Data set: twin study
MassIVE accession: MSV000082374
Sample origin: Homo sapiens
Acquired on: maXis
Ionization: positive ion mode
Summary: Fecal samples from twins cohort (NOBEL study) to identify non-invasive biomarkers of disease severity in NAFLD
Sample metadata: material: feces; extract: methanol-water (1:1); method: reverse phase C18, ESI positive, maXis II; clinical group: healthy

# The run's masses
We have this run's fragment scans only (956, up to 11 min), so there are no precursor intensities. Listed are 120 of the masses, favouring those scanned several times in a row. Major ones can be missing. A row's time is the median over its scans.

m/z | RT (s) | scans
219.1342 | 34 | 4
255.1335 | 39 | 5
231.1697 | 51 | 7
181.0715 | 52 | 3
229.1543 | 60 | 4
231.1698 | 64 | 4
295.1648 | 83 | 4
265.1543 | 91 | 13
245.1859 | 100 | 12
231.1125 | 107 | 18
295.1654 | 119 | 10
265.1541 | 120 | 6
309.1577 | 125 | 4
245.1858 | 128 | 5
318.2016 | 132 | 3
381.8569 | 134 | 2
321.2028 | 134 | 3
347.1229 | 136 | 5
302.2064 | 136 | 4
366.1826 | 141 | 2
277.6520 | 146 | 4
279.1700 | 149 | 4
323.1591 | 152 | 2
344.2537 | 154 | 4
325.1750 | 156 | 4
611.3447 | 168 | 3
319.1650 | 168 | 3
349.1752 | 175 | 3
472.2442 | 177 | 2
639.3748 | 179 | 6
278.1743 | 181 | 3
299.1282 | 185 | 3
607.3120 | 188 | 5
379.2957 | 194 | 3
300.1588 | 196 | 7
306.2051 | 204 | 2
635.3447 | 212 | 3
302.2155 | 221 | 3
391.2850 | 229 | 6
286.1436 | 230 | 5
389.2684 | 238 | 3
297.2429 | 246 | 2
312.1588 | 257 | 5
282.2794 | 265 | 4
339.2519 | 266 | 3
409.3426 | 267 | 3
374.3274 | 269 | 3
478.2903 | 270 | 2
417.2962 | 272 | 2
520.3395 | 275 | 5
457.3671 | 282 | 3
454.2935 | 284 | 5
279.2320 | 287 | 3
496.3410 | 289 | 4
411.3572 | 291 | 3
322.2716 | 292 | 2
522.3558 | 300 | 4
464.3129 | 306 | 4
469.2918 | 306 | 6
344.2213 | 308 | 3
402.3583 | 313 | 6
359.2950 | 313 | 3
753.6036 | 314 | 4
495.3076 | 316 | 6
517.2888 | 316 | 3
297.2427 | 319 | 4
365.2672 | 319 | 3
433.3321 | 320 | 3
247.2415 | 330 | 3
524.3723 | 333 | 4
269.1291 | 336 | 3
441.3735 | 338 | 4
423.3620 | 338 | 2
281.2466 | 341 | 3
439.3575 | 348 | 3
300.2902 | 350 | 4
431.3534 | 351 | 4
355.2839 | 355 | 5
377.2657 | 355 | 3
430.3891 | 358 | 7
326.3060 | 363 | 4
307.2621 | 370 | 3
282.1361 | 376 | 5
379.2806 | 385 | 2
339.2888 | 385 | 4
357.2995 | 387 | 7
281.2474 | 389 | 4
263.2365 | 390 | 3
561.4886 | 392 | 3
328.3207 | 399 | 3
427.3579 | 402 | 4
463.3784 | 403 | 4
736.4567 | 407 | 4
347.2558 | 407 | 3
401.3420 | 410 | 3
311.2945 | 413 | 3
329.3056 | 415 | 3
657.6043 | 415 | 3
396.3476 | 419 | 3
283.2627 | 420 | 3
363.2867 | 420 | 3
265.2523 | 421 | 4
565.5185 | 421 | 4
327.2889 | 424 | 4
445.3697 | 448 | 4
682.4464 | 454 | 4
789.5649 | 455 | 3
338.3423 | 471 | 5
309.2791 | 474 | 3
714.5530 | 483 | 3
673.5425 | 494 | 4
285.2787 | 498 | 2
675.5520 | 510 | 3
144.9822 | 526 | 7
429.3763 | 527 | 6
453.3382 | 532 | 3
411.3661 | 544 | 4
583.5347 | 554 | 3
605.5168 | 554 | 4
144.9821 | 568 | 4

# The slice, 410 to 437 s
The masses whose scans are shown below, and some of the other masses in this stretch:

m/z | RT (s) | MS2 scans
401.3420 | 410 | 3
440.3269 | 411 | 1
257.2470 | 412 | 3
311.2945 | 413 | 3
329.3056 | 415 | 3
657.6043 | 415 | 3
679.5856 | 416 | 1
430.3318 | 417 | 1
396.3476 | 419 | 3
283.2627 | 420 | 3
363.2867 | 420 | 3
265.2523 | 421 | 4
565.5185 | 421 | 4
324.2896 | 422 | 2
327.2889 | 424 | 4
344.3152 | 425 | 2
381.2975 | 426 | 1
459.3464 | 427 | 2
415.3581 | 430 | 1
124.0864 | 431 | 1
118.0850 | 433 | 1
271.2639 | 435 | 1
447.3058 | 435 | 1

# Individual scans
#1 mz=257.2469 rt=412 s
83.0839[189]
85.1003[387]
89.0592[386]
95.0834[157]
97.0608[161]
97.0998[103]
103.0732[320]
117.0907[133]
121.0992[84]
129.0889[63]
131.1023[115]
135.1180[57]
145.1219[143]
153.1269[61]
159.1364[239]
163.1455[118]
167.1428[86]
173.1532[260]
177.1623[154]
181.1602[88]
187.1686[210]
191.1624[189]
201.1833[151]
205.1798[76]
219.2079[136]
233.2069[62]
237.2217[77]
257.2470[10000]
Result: Composition C16H33O2+; not identified further.

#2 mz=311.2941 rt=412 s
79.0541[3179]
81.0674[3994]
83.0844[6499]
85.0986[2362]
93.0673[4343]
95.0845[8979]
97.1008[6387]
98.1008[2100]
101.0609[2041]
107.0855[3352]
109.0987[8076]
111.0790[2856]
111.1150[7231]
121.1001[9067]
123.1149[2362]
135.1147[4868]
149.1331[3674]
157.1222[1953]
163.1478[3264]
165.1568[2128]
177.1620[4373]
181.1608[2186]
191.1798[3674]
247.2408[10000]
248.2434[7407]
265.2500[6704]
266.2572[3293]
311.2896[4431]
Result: Likely formula C20H38O2 ([M+H]+, ion C20H39O2+).

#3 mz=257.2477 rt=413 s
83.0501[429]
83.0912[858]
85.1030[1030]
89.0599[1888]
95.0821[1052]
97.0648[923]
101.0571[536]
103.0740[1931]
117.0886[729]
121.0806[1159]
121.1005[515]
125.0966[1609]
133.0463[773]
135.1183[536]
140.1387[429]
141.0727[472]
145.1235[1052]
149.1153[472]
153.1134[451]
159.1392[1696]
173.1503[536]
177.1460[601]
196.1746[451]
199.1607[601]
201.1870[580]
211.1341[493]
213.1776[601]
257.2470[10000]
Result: Composition C16H33O2+; not identified further.

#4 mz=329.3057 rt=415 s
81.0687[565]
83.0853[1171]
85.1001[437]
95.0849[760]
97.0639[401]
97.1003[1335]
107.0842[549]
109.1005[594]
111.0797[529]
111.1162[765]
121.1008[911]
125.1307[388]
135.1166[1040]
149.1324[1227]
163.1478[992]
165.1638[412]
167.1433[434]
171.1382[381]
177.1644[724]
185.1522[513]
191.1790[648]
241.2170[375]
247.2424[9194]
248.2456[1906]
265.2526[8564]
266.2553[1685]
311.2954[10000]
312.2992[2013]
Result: Likely formula C20H40O3 ([M+H]+, ion C20H41O3+). Confidence 0.99. Likely class: Fatty Acyls.
Annotated peaks:
81.0687 = C6H9+
83.0853 = C6H11+
85.1001 = C6H13+
95.0849 = C7H11+
97.0639 = C6H9O+
97.1003 = C7H13+
107.0842 = C8H11+
109.1005 = C8H13+
111.0797 = C7H11O+
111.1162 = C8H15+
121.1008 = C9H13+
135.1166 = C10H15+
149.1324 = C11H17+
163.1478 = C12H19+
165.1638 = C12H21+
167.1433 = C11H19O+
185.1522 = C11H21O2+
247.2424 = C18H31+
265.2526 = C18H33O+
Ranked candidates for C20H40O3 [M+H]+:
ethyl 12-hydroxyoctadecanoate, CCCCCCC(O)CCCCCCCCCCC(=O)OCC (9%)
ethyl 10-hydroxyoctadecanoate, CCCCCCCCC(O)CCCCCCCCC(=O)OCC (7%)
ethyl 9-hydroxyoctadecanoate, CCCCCCCCCC(O)CCCCCCCC(=O)OCC (6%)
something else (78%)

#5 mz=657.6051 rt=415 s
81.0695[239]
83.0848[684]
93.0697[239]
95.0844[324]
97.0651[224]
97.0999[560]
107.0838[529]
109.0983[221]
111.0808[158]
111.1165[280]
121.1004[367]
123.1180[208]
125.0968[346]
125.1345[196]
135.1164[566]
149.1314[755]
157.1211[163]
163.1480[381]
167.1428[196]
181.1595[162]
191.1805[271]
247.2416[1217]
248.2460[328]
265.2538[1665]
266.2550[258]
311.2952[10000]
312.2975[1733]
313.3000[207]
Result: Low-mass fragments fit 149.1314 C11H17+, 135.1164 C10H15+, 97.0999 C7H13+, 83.0848 C6H11+. No formula scored well. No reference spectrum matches.

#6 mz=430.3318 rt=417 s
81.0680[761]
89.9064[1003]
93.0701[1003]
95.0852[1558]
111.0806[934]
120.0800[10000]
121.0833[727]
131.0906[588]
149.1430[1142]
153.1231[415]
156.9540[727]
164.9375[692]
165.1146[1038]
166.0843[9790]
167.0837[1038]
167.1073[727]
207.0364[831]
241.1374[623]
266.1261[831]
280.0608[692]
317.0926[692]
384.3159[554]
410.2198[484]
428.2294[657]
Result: Composition C27H44NO3+; not identified further. This scan alone may not settle the call. Confidence 0.97.
Annotated peaks:
93.0701 = C7H9+
95.0852 = C7H11+
111.0806 = C7H11O+
120.0800 = C8H10N+
165.1146 = C10H15NO+•

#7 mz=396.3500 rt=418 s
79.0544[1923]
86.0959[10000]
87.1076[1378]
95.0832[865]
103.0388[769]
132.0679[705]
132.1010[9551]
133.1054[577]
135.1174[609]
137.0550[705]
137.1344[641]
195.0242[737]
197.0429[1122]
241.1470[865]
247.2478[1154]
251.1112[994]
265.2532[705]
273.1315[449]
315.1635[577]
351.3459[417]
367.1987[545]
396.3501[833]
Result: Low-mass fragments fit 103.0388 C4H7O3+, 86.0959 C5H12N+, 79.0544 C6H7+. Possible markers: 86.0959 (leucine or isoleucine immonium). No formula scored well. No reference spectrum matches.

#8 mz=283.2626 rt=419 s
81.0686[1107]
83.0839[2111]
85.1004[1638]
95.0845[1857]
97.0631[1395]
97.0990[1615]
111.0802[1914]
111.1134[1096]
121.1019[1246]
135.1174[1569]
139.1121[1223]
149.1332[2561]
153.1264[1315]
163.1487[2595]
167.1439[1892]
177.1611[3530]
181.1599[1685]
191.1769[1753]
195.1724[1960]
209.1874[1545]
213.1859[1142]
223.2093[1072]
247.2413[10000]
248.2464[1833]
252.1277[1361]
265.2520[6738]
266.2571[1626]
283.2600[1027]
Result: Composition C18H35O2+; not identified further. Possibly formed in the source.

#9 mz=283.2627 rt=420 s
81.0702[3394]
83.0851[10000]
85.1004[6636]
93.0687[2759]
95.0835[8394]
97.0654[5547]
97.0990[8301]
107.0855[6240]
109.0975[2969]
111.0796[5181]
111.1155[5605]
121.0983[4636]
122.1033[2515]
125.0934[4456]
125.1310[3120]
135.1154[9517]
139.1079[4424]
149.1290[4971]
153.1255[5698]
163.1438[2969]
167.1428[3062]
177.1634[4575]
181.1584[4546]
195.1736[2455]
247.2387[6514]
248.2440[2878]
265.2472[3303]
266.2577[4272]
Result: Composition C18H35O2+; not identified further. This scan alone may not settle the call.

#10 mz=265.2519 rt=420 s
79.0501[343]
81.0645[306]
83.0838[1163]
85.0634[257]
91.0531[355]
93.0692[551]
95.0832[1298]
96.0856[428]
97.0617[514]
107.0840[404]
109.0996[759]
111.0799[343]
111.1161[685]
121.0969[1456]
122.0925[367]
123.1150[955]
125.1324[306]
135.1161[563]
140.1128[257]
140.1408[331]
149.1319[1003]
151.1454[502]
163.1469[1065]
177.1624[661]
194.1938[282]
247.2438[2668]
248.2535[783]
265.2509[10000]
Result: Composition C18H33O+; not identified further. This scan alone may not settle the call.

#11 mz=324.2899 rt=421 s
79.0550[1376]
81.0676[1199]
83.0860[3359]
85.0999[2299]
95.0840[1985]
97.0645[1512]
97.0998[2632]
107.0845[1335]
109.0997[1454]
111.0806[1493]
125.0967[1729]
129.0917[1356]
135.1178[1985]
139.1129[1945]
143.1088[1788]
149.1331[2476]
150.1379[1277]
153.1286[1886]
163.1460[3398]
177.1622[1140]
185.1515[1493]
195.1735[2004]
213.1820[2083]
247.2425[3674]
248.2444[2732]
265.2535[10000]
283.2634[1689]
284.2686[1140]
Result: Composition C20H38NO2+; not identified further. This scan alone may not settle the call.

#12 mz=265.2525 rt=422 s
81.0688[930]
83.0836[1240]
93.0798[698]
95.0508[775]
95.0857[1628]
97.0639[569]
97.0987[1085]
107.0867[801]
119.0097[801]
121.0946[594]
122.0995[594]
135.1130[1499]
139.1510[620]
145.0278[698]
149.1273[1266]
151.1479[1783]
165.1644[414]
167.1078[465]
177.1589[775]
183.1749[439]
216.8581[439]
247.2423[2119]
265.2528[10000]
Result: Composition C18H33O+; not identified further. Possibly formed in the source.

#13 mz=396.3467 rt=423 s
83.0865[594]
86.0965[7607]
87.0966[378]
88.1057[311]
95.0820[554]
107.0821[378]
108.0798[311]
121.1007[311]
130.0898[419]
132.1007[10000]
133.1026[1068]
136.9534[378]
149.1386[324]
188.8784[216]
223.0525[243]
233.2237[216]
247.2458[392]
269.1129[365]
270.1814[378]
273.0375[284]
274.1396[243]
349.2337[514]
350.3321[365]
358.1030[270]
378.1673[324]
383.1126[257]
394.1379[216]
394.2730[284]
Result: Tentatively the lipid FA 18:1 amide of leucine (C24H45NO3, [M+H]+). This scan alone may not settle the call. Confidence 0.69.
Annotated peaks:
86.0965 = C5H12N+
132.1007 = C6H14NO2+

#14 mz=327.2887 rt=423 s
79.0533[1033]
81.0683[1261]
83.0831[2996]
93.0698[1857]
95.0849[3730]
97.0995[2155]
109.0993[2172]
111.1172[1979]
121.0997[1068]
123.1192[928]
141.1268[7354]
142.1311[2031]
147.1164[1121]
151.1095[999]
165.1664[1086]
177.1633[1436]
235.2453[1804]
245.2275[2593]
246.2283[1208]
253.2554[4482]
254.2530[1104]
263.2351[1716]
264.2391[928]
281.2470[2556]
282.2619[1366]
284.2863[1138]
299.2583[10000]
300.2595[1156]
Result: Tentative composition C20H39O3+. This scan alone may not settle the call. Confidence 0.84.
Annotated peaks:
79.0533 = C6H7+
93.0698 = C7H9+
95.0849 = C7H11+
111.1172 = C8H15+
121.0997 = C9H13+
141.1268 = C9H17O+
147.1164 = C11H15+
177.1633 = C13H21+
263.2351 = C18H31O+
281.2470 = C18H33O2+
299.2583 = C18H35O3+

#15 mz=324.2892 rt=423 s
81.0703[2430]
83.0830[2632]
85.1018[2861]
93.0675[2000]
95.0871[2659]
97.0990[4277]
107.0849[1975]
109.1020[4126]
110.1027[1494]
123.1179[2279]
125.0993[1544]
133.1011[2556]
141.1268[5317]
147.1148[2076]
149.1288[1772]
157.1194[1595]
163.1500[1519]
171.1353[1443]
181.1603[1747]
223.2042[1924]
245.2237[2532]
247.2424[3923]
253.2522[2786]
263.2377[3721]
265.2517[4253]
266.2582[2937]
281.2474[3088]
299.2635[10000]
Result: Tentative composition C20H38NO2+.

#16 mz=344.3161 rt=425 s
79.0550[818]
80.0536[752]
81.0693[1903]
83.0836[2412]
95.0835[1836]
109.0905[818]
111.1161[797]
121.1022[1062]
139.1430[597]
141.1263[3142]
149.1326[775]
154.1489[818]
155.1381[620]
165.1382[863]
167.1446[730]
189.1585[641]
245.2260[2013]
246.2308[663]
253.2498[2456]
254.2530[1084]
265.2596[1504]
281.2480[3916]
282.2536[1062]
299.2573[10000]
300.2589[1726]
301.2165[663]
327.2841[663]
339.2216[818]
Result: Likely formula C20H38O3 ([M+NH4]+, ion C20H42NO3+). Confidence 0.82.
Annotated peaks:
81.0693 = C6H9+
111.1161 = C8H15+
141.1263 = C9H17O+
149.1326 = C11H17+
245.2260 = C18H29+
281.2480 = C18H33O2+
299.2573 = C18H35O3+
Ranked candidates for C20H38O3 [M+NH4]+:
ethyl 10-oxooctadecanoate, CCCCCCCCC(=O)CCCCCCCCC(=O)OCC (5%)
ethyl 7-oxooctadecanoate, CCCCCCCCCCCC(=O)CCCCCC(=O)OCC (3%)
ethyl 8-oxooctadecanoate, CCCCCCCCCCC(=O)CCCCCCC(=O)OCC (3%)
something else (89%)

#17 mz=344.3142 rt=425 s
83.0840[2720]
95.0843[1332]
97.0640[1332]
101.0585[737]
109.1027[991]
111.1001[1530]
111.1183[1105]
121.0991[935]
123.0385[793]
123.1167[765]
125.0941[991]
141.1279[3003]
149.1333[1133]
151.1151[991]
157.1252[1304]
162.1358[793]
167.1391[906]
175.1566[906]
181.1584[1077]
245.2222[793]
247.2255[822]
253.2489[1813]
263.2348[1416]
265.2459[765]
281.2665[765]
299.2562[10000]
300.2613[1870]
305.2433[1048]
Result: Tentative composition C20H42NO3+.

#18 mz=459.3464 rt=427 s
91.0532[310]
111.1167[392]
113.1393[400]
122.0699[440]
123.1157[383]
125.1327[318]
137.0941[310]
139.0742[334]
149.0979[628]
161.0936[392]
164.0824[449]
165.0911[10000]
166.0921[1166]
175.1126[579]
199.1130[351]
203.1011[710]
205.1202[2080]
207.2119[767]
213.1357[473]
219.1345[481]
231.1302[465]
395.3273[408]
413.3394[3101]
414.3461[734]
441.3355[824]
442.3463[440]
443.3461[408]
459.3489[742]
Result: Composition C29H47O4+; not identified further. This scan alone may not settle the call. Confidence 0.97.
Annotated peaks:
165.0911 = C10H13O2+
205.1202 = C13H17O2+
395.3273 = C28H43O+
413.3394 = C28H45O2+
441.3355 = C29H45O3+
459.3489 = C29H47O4+ (precursor)

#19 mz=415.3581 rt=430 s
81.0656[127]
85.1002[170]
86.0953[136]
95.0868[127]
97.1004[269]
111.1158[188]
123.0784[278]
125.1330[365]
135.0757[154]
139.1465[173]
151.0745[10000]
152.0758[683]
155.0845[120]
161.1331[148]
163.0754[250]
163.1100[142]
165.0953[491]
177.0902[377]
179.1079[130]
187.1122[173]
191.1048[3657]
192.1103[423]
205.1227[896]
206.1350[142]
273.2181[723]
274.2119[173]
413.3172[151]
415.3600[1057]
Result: Tentative composition C28H47O2+. Confidence 0.87. Likely class: Prenol lipids.
Annotated peaks:
151.0745 = C9H11O2+
191.1048 = C12H15O2+
205.1227 = C13H17O2+
415.3600 = C28H47O2+ (precursor)
Ranked candidates for C28H46O2 [M+H]+:
CC(C)=CCCC(C)CCCC(C)CCCC1(C)CCc2cc(O)c(C)c(C)c2O1 (28%)
CC(C)=CCCC(C)CCCC(C)CCCC1(C)CCc2c(C)c(O)cc(C)c2O1 (13%)
something else (59%)

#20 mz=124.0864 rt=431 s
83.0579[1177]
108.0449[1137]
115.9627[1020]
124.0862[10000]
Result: Tentative composition C6H10N3+. This scan alone may not settle the call.

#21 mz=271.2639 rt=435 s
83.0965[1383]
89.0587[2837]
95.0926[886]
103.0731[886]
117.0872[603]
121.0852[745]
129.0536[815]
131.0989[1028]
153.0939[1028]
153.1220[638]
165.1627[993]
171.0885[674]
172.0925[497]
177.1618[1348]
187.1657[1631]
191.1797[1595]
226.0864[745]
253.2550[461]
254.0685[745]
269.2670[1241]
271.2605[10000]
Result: Tentative composition C17H35O2+. This scan alone may not settle the call.

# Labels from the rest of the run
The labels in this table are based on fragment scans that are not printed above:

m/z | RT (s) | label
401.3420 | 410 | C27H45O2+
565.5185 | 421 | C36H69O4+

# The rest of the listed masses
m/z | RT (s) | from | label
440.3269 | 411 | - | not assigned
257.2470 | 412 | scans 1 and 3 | probably C16H33O2+
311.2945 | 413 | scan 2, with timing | probably [M+H-H2O]+ of the molecule that gives 329.3056 (C20H40O3)
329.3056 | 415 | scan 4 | probably C20H40O3 [M+H]+
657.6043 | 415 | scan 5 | not assigned
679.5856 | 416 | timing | probably [2M+Na]+ of the molecule that gives 329.3056 (C20H40O3)
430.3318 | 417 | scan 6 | probably C27H44NO3+
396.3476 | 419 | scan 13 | tentatively FA 18:1 amide of leucine, C24H45NO3 [M+H]+
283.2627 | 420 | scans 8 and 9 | probably C18H35O2+
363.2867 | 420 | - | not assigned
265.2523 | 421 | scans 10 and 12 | probably C18H33O+
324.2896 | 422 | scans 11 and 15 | probably C20H38NO2+
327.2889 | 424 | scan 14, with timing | probably [M+H]+ of the molecule that gives 344.3152 (C20H38O3)
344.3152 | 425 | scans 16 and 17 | probably C20H38O3 [M+NH4]+
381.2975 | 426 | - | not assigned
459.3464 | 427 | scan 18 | probably C29H47O4+
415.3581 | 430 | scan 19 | tentatively C28H47O2+
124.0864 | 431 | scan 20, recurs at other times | tentatively C6H10N3+ (perhaps background, or a peak's tail)
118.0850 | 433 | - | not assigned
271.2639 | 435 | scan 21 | tentatively C17H35O2+
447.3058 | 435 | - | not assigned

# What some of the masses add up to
- At 415 s, 3 masses probably come from one molecule, C20H40O3: 329.3056 [M+H]+, 311.2945 [M+H-H2O]+ and 679.5856 [2M+Na]+.
- At 425 s, 2 masses probably come from one molecule, C20H38O3: 344.3152 [M+NH4]+ and 327.2889 [M+H]+.